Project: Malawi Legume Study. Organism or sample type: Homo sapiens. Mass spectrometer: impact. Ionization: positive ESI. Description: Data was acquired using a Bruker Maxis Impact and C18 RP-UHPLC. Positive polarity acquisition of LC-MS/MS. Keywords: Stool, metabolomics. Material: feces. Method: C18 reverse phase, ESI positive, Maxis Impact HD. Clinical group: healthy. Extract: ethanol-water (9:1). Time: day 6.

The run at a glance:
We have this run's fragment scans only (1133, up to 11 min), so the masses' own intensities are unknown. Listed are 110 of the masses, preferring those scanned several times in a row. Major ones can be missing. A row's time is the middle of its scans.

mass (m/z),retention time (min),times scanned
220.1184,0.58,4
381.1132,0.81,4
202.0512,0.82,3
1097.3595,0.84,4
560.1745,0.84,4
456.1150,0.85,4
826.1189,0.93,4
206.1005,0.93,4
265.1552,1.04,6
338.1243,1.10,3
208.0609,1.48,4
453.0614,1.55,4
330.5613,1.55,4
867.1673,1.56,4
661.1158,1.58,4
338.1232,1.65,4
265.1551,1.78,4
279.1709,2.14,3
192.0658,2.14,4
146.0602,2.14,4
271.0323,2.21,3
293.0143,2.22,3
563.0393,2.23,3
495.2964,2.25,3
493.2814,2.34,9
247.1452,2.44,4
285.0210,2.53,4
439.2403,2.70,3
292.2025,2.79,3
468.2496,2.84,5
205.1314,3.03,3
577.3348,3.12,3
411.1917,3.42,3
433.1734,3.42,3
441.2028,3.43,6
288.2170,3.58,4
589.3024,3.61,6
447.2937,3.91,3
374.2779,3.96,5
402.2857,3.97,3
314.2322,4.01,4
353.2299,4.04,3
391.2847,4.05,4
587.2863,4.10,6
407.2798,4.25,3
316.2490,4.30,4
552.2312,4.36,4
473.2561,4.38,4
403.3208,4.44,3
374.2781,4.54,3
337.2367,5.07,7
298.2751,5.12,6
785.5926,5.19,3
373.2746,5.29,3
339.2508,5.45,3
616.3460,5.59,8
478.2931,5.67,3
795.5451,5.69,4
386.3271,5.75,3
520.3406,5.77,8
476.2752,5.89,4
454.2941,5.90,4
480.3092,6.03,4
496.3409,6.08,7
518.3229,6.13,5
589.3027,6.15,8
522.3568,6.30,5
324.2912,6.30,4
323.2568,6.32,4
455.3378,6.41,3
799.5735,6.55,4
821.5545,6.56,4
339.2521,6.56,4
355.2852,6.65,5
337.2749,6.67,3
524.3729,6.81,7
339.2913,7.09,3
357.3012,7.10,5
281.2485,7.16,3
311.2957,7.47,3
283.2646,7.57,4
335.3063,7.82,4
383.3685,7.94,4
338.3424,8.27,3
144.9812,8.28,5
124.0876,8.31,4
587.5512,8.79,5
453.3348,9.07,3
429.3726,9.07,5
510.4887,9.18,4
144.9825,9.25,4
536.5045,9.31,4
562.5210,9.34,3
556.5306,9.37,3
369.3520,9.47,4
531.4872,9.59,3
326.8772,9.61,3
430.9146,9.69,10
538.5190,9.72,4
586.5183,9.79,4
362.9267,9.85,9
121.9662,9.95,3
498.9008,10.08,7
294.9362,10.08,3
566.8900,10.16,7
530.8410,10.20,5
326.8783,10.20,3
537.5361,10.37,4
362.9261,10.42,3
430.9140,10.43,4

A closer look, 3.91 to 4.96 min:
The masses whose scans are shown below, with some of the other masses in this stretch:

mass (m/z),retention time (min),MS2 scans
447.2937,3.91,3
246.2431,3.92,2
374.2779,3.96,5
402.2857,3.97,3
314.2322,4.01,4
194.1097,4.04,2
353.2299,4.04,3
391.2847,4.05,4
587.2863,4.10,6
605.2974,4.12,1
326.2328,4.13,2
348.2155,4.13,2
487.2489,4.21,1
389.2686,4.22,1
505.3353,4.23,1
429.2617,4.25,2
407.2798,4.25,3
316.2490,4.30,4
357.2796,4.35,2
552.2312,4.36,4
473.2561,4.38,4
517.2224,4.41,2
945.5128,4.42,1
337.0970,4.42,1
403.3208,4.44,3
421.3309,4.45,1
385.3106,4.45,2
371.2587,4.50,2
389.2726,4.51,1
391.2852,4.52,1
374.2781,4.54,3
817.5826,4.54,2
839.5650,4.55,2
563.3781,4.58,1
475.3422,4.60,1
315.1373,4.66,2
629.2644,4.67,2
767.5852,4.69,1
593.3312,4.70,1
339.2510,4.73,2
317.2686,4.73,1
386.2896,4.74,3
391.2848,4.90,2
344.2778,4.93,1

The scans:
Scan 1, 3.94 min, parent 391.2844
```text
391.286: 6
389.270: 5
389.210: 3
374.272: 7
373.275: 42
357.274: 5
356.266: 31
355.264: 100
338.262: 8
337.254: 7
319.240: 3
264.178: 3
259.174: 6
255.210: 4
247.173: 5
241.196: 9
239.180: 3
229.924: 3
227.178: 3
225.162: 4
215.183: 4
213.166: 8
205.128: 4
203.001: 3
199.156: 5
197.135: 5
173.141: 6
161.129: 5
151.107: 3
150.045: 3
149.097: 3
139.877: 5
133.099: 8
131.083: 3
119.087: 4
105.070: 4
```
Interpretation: Likely cholic acid, CC(CCC(=O)O)C1CCC2C3C(O)CC4CC(O)CCC4(C)C3CC(O)C12C or a close isomer (C24H40O5, [M+H-H2O]+). Likely class: Steroids and steroid derivatives.
Possible structures (probability):
- 35% cholic acid, CC(CCC(=O)O)C1CCC2C3C(O)CC4CC(O)CCC4(C)C3CC(O)C12C as [M+H-H2O]+
- 4% CC(CCC(=O)O)C1CCC2C3CCC4CC(O)CCC4(C)C34OC4CC12C as [M+H]+
- 4% 3beta-Hydroxy-11-oxo-5beta-cholan-24-oic Acid, CC(CCC(=O)O)C1CCC2C3CCC4CC(O)CCC4(C)C3C(=O)CC12C as [M+H]+
- 4% CC(CCC(=O)O)C1CCC2C3C(O)CC4CC(O)CCC4(C)C3C(O)CC12C as [M+H-H2O]+
- 4% 3alpha,12alpha,15alpha-Trihydroxy-5beta-cholan-24-oic Acid, CC(CCC(=O)O)C1CC(O)C2C3CCC4CC(O)CCC4(C)C3CC(O)C12C as [M+H-H2O]+
- 49% none of these
Annotated peaks:
- 105.070 = C8H9+
- 213.166 = C16H21+ loss of C8H18O4
- 241.196 = C18H25+ loss of C6H14O4
- 337.254 = C24H33O+ loss of 3 H2O
- 355.264 = C24H35O2+ loss of 2 H2O
- 373.275 = C24H37O3+ loss of H2O
- 391.286 = precursor

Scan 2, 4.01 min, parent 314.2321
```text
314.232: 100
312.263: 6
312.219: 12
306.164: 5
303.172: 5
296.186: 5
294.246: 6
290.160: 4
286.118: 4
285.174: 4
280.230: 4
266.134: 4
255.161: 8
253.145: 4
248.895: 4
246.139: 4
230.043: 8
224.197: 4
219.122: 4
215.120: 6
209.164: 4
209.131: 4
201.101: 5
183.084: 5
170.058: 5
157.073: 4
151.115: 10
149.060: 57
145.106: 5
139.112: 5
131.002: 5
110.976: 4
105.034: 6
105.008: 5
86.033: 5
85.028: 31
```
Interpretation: Composition C17H32NO4+; not identified further. A better scan would help confirm this.
Annotated peaks:
- 85.028 = C4H5O2+
- 105.034 = C7H5O+
- 139.112 = C9H15O+ loss of C8H17NO3
- 149.060 = C9H9O2+
- 255.161 = C14H23O4+ loss of C3H9N
- 314.232 = precursor

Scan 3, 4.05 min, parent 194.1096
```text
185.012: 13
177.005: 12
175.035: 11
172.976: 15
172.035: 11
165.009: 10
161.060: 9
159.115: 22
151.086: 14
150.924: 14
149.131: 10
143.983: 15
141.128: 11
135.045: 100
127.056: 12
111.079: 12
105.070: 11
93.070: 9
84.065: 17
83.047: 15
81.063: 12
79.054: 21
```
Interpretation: No annotation.

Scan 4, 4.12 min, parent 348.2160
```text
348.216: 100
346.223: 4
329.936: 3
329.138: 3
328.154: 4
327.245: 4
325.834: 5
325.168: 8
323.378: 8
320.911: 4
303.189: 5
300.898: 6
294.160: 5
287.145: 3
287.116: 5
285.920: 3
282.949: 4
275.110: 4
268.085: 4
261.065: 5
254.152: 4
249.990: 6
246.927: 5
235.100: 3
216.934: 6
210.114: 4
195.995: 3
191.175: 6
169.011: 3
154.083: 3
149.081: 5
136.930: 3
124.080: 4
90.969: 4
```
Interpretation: Composition C18H31NNaO4+; not identified further. Another ion of the same compound would help confirm this.

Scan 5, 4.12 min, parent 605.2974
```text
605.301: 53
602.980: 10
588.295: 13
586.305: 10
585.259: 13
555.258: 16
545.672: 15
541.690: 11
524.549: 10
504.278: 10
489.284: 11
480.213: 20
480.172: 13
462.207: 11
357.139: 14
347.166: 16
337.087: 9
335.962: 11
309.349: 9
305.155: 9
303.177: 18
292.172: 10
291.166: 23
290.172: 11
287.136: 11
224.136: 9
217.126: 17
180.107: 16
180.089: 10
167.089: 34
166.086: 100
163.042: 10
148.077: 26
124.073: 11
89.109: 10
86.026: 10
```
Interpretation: C33H41N4O7+; most likely C33H40N4O7 as [M+H]+. No structure assigned. Likely class: Tetrapyrroles and derivatives. A better scan would help confirm this.
Annotated peaks:
- 148.077 = C9H10NO+
- 166.086 = C9H12NO2+
- 287.136 = C11H19N4O5+
- 290.172 = C12H24N3O5+
- 291.166 = C11H23N4O5+
- 303.177 = C22H23O+
- 305.155 = C21H21O2+
- 347.166 = C23H23O3+
- 357.139 = C14H21N4O7+
- 462.207 = C31H28NO3+
- 480.213 = C26H30N3O6+ loss of C7H11NO
- 504.278 = C31H38NO5+ loss of C2H3N3O2
- 555.258 = C32H35N4O5+
- 605.301 = precursor

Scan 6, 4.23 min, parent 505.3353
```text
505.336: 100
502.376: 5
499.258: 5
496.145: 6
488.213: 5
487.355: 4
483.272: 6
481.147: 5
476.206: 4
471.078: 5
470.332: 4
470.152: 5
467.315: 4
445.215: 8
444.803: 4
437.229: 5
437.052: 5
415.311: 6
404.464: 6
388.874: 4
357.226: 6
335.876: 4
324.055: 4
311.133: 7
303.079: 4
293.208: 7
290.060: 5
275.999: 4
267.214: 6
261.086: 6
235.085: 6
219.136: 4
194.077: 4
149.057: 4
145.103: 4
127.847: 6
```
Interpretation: Tentative composition C24H50NaO9+. Another ion of the same compound would help confirm this.

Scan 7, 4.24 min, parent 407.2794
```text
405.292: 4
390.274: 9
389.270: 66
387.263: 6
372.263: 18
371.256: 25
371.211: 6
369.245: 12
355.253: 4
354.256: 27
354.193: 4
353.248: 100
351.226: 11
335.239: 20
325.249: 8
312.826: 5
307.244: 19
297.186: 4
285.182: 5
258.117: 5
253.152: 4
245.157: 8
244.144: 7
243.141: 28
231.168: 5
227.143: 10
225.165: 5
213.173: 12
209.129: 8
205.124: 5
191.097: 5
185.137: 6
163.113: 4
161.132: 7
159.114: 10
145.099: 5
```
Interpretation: [M+H]+ of C24H38O5; best candidate, uncertain: 3-alpha-7-beta-12-keto, CC(CCC(=O)O)C1CCC2C3C(O)CC4CC(O)CCC4(C)C3CC(=O)C12C. Likely class: Steroids and steroid derivatives.
Possible structures for C24H38O5 [M+H]+ (probability):
- 55% 3-alpha-7-beta-12-keto, CC(CCC(=O)O)C1CCC2C3C(O)CC4CC(O)CCC4(C)C3CC(=O)C12C
- 5% 3alpha,12beta-Dihydroxy-11-oxo-5beta-cholan-24-oic Acid, CC(CCC(=O)O)C1CCC2C3CCC4CC(O)CCC4(C)C3C(=O)C(O)C12C
- 4% CC(CCC(=O)O)C1CC(=O)C2C3CCC4CC(O)CCC4(C)C3CC(O)C12C
- 36% none of these
Annotated peaks:
- 161.132 = C12H17+
- 163.113 = C11H15O+
- 205.124 = C13H17O2+
- 307.244 = C23H31+
- 335.239 = C24H31O+
- 353.248 = C24H33O2+ loss of 3 H2O
- 371.256 = C24H35O3+ loss of 2 H2O
- 389.270 = C24H37O4+ loss of H2O

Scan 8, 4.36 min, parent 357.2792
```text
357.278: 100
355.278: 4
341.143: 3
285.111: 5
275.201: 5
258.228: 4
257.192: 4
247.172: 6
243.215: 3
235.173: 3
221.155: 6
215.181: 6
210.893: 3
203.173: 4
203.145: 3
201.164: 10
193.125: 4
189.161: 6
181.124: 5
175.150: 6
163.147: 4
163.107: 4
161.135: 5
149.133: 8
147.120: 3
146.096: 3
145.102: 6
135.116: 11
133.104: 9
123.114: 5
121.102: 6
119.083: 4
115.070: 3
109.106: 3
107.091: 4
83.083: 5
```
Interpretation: Composition C24H37O2+; not identified further. May be an in-source fragment.

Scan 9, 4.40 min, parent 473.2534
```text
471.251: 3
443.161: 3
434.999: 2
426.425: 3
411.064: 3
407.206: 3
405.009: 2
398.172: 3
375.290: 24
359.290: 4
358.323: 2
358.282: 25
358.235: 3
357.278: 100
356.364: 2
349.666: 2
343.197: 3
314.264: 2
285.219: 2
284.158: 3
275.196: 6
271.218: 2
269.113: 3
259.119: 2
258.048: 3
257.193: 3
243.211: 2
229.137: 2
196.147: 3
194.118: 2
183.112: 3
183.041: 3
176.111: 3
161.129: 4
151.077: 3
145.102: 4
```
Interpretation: Composition C24H41O7S+; not identified further. A better scan would help confirm this. Much of the strong signal is not assigned to this ion.

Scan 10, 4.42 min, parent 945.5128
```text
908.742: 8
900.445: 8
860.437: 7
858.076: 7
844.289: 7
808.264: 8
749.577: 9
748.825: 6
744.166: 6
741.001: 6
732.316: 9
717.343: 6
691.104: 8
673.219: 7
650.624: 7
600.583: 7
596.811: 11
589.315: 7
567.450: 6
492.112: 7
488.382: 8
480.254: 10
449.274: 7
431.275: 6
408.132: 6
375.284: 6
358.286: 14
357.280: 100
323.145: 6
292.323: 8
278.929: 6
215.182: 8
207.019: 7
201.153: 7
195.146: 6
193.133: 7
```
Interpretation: Tentative composition C48H81O14S2+. A better scan would help confirm this.
Annotated peaks:
- 215.182 = C13H27S+
- 567.450 = C30H63O9+
- 589.315 = C33H49O7S+
- 749.577 = C45H81O6S+ loss of C3O8S

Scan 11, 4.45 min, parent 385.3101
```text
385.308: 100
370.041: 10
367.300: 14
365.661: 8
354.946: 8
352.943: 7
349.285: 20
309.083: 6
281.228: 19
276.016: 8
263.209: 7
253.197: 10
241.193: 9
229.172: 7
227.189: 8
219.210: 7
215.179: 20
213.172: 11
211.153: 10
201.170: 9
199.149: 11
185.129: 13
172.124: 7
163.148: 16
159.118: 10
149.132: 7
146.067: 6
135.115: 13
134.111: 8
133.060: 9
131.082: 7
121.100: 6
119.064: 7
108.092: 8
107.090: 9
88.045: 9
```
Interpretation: Tentative composition C26H41O2+.

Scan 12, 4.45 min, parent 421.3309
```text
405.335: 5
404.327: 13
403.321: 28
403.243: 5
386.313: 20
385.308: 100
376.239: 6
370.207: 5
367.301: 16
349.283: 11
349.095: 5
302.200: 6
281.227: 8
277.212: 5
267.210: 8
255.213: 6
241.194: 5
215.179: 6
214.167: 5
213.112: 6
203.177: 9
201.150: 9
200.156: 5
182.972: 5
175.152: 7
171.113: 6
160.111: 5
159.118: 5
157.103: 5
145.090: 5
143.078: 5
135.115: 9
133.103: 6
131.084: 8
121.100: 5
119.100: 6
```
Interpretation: C26H45O4+; most likely C26H44O4 as [M+H]+. No structure assigned.
Possible structures for C26H44O4 [M+H]+ (probability):
- 7% COC(=O)CCC(C)C1CCC2C3C(CCC12C)C1(C)CCC(O)CC1CC3(C)O
- 7% Obeticholic acid, CCC1C(O)C2C3CCC(C(C)CCC(=O)O)C3(C)CCC2C2(C)CCC(O)CC12
- 6% CCC1C(O)C2C3CCC(C(C)CCC(=O)O)C3C(C)CC2C2(C)CCC(O)CC12
- 5% CCC1(O)CC2CC(O)CCC2(C)C2CCC3(C)C(C(C)CCC(=O)O)CCC3C21
- 75% none of these
Annotated peaks:
- 121.100 = C9H13+
- 201.150 = C11H21O3+
- 213.112 = C11H17O4+
- 215.179 = C16H23+
- 367.301 = C26H39O+ loss of 3 H2O
- 385.308 = C26H41O2+ loss of 2 H2O
- 403.321 = C26H43O3+ loss of H2O

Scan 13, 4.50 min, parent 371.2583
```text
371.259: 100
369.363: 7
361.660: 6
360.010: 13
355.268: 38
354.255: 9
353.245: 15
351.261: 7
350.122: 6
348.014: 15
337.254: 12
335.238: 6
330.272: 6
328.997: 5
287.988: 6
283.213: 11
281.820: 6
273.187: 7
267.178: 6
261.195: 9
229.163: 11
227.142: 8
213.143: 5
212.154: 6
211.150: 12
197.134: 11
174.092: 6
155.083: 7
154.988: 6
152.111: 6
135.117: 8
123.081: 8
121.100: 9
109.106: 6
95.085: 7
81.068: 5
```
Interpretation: Tentative composition C24H35O3+.

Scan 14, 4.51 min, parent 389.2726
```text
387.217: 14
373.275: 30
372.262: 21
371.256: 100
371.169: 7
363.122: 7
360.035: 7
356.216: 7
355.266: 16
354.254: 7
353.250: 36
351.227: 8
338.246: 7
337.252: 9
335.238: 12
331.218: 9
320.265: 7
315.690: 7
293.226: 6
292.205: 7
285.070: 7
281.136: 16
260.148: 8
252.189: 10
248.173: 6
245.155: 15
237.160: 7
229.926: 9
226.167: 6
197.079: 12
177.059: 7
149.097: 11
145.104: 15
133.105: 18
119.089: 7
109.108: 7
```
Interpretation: C24H37O4+; most likely C24H36O4 as [M+H]+. No structure assigned. A better scan would help confirm this.
Possible structures for C24H36O4 [M+H]+ (probability):
- 20% 3,12-Diketocholanic acid, CC(CCC(=O)O)C1CCC2C3CCC4CC(=O)CCC4(C)C3CC(=O)C12C
- 7% 3beta-Hydroxy-11-oxo-5beta-chol-8-en-24-oic Acid, CC(CCC(=O)O)C1CCC2C3=C(C(=O)CC21C)C1(C)CCC(O)CC1CC3
- 4% 3alpha-Hydroxy-15-oxo-5beta-chol-8-en-24-oic Acid, CC(CCC(=O)O)C1CC(=O)C2C3=C(CCC21C)C1(C)CCC(O)CC1CC3
- 3% 3beta-Hydroxy-7-oxochol-5-en-24-oic Acid, CC(CCC(=O)O)C1CCC2C3C(=O)C=C4CC(O)CCC4(C)C3CCC12C
- 66% none of these
Annotated peaks:
- 149.097 = C10H13O+
- 245.155 = C16H21O2+ loss of C8H16O2
- 293.226 = C22H29+
- 335.238 = C24H31O+ loss of 3 H2O
- 353.250 = C24H33O2+ loss of 2 H2O
- 371.256 = C24H35O3+ loss of H2O

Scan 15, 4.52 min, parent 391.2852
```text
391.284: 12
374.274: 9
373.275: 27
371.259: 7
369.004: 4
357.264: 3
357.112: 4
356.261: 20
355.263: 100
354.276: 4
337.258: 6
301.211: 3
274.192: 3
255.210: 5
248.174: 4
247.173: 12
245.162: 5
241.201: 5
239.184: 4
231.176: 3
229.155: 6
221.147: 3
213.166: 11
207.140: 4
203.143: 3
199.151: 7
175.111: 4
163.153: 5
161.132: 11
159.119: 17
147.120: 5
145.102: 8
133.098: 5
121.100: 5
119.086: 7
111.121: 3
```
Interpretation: Composition C24H39O4+; not identified further. A better scan would help confirm this.
Annotated peaks:
- 119.086 = C9H11+
- 145.102 = C11H13+
- 161.132 = C12H17+
- 213.166 = C16H21+ loss of C8H18O4
- 255.210 = C19H27+ loss of C5H12O4
- 355.263 = C24H35O2+ loss of 2 H2O
- 373.275 = C24H37O3+ loss of H2O
- 391.284 = precursor

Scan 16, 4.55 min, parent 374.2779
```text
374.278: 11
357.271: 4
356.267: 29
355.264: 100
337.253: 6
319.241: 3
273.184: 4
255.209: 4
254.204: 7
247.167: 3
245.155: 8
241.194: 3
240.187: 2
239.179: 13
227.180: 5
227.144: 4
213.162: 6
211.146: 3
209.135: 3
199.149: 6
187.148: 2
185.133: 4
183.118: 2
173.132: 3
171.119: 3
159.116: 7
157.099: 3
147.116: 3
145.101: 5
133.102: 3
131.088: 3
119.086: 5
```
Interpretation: By mass alone: 145.101 C11H13+. Tentative formulas, best first: C22H36N3O2+ 0.21.

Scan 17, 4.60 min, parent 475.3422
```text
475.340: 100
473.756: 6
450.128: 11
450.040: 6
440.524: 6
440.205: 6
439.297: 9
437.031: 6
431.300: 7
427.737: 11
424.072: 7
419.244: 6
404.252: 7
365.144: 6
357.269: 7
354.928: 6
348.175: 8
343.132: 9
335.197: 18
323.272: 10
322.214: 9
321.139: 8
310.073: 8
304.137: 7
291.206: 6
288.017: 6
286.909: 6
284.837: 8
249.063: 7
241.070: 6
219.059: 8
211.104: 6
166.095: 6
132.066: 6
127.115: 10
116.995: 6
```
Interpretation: Tentative composition C29H47O5+. A better scan would help confirm this.

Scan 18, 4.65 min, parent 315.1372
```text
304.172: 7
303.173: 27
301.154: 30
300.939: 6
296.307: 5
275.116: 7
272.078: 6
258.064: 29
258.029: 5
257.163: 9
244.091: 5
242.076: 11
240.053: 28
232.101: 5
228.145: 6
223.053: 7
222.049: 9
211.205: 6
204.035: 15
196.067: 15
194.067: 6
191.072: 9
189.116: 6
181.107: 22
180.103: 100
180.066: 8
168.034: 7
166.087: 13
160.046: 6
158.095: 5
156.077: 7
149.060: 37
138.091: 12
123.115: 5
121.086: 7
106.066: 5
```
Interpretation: C17H19N2O4+; most likely C17H18N2O4 as [M+H]+. No structure assigned. A better scan would help confirm this.
Annotated peaks:
- 106.066 = C7H8N+
- 121.086 = C5H13O3+ loss of C12H6N2O
- 138.091 = C8H12NO+ loss of C9H7NO3
- 149.060 = C9H9O2+ loss of C8H10N2O2
- 166.087 = C9H12NO2+ loss of C8H7NO2
- 180.066 = C9H10NO3+ loss of C8H9NO
- 180.103 = C10H14NO2+ loss of C7H5NO2
- 191.072 = C11H11O3+ loss of C6H8N2O

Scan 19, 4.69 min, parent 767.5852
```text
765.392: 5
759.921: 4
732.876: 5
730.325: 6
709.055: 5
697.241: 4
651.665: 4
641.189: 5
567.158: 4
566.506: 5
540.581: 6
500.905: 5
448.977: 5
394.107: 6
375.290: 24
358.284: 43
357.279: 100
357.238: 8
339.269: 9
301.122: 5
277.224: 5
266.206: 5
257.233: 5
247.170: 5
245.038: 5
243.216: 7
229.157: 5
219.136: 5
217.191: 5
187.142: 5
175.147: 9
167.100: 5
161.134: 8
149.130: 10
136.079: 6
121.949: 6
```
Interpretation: Likely CC(CCC(=O)OC1CCC2(C)C(C1)CC(O)C1C2CCC2(C)C(C(C)CCC(=O)O)CCC12)C1CCC2C3CC(O)C4CC(O)CCC4(C)C3CCC12C or a close isomer (C48H78O7, [M+H]+).
Annotated peaks:
- 175.147 = C13H19+
- 229.157 = C16H21O+
- 247.170 = C16H23O2+
- 301.122 = C21H17O2+
- 339.269 = C24H35O+
- 357.279 = C24H37O2+
- 375.290 = C24H39O3+

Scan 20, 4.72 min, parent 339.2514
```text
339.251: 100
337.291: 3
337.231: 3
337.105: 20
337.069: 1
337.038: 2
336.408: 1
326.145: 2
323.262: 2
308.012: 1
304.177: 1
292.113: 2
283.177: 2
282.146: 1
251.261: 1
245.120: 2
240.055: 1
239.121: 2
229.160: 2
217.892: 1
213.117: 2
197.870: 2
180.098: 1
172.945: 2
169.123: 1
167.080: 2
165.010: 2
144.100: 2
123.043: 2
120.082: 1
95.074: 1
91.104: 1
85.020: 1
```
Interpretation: Tentative composition C18H36NaO4+. A better scan would help confirm this.

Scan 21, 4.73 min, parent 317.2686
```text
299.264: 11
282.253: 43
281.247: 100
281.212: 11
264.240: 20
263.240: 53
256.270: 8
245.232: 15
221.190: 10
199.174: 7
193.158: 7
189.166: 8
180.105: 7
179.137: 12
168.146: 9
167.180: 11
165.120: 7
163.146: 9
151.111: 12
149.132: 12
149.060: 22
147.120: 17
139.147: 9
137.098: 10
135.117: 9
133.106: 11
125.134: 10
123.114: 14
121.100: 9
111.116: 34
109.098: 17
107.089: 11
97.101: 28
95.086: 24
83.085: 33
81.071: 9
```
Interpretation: Composition C18H37O4+; not identified further. A better scan would help confirm this.

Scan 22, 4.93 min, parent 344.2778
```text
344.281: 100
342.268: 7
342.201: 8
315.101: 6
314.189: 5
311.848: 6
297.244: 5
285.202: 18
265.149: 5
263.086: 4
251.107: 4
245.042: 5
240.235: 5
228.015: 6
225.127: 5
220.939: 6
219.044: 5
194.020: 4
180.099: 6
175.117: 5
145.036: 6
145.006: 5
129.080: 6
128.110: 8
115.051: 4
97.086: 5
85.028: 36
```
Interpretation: Composition C19H38NO4+; not identified further. A better scan would help confirm this.

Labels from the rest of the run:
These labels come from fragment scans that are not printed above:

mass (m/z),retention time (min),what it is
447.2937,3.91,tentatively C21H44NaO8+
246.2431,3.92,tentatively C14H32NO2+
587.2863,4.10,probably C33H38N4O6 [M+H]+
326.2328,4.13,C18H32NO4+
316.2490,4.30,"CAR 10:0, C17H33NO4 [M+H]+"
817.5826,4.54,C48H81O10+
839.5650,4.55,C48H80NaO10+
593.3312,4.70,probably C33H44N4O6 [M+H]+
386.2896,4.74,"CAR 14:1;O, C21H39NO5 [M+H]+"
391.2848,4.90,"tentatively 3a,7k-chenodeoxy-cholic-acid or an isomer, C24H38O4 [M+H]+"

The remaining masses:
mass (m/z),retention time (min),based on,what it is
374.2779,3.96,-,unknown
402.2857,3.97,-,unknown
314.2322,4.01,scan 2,probably C17H32NO4+
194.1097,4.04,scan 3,unknown
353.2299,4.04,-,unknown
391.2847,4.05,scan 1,"likely cholic acid or an isomer, C24H40O5 [M+H-H2O]+"
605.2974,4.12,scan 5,probably C33H40N4O7 [M+H]+
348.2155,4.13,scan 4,probably C18H31NNaO4+
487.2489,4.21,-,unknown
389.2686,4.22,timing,probably [M+H-H2O]+ of the molecule that gives 407.2798 (tentatively 3-alpha-7-beta-12-keto)
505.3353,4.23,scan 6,tentatively C24H50NaO9+
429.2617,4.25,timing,probably [M+Na]+ of the molecule that gives 407.2798 (tentatively 3-alpha-7-beta-12-keto)
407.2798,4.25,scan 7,"tentatively 3-alpha-7-beta-12-keto, C24H38O5 [M+H]+"
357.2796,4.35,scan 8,probably C24H37O2+
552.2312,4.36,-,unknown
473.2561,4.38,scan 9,probably C24H41O7S+ (the spectrum may be mixed)
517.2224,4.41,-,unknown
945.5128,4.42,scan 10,tentatively C48H81O14S2+
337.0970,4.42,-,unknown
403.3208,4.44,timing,probably [M+H-H2O]+ of the molecule that gives 421.3309 (C26H44O4)
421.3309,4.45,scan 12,probably C26H44O4 [M+H]+
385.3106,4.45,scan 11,tentatively C26H41O2+
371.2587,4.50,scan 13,tentatively C24H35O3+
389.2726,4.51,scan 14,probably C24H36O4 [M+H]+
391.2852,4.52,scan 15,probably C24H39O4+
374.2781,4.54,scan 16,unknown
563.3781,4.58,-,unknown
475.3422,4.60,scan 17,tentatively C29H47O5+
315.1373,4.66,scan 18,probably C17H18N2O4 [M+H]+
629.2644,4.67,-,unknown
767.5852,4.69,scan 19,"likely CC(CCC(=O)OC1CCC2(C)C(C1)CC(O)C1C2CCC2(C)C(C(C)CCC(=O)O)CCC12)C1CCC2C3CC(O)C4CC(O)CCC4(C)C3CCC12C or an isomer, C48H78O7 [M+H]+"
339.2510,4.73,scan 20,tentatively C18H36NaO4+
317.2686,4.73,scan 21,probably C18H37O4+
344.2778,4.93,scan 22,probably C19H38NO4+

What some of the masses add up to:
- At 4.25 min, 3 masses probably come from one molecule, tentatively 3-alpha-7-beta-12-keto (C24H38O5): 407.2798 [M+H]+, 429.2617 [M+Na]+ and 389.2686 [M+H-H2O]+.
- At 4.45 min, 2 masses probably come from one molecule, C26H44O4: 421.3309 [M+H]+ and 403.3208 [M+H-H2O]+.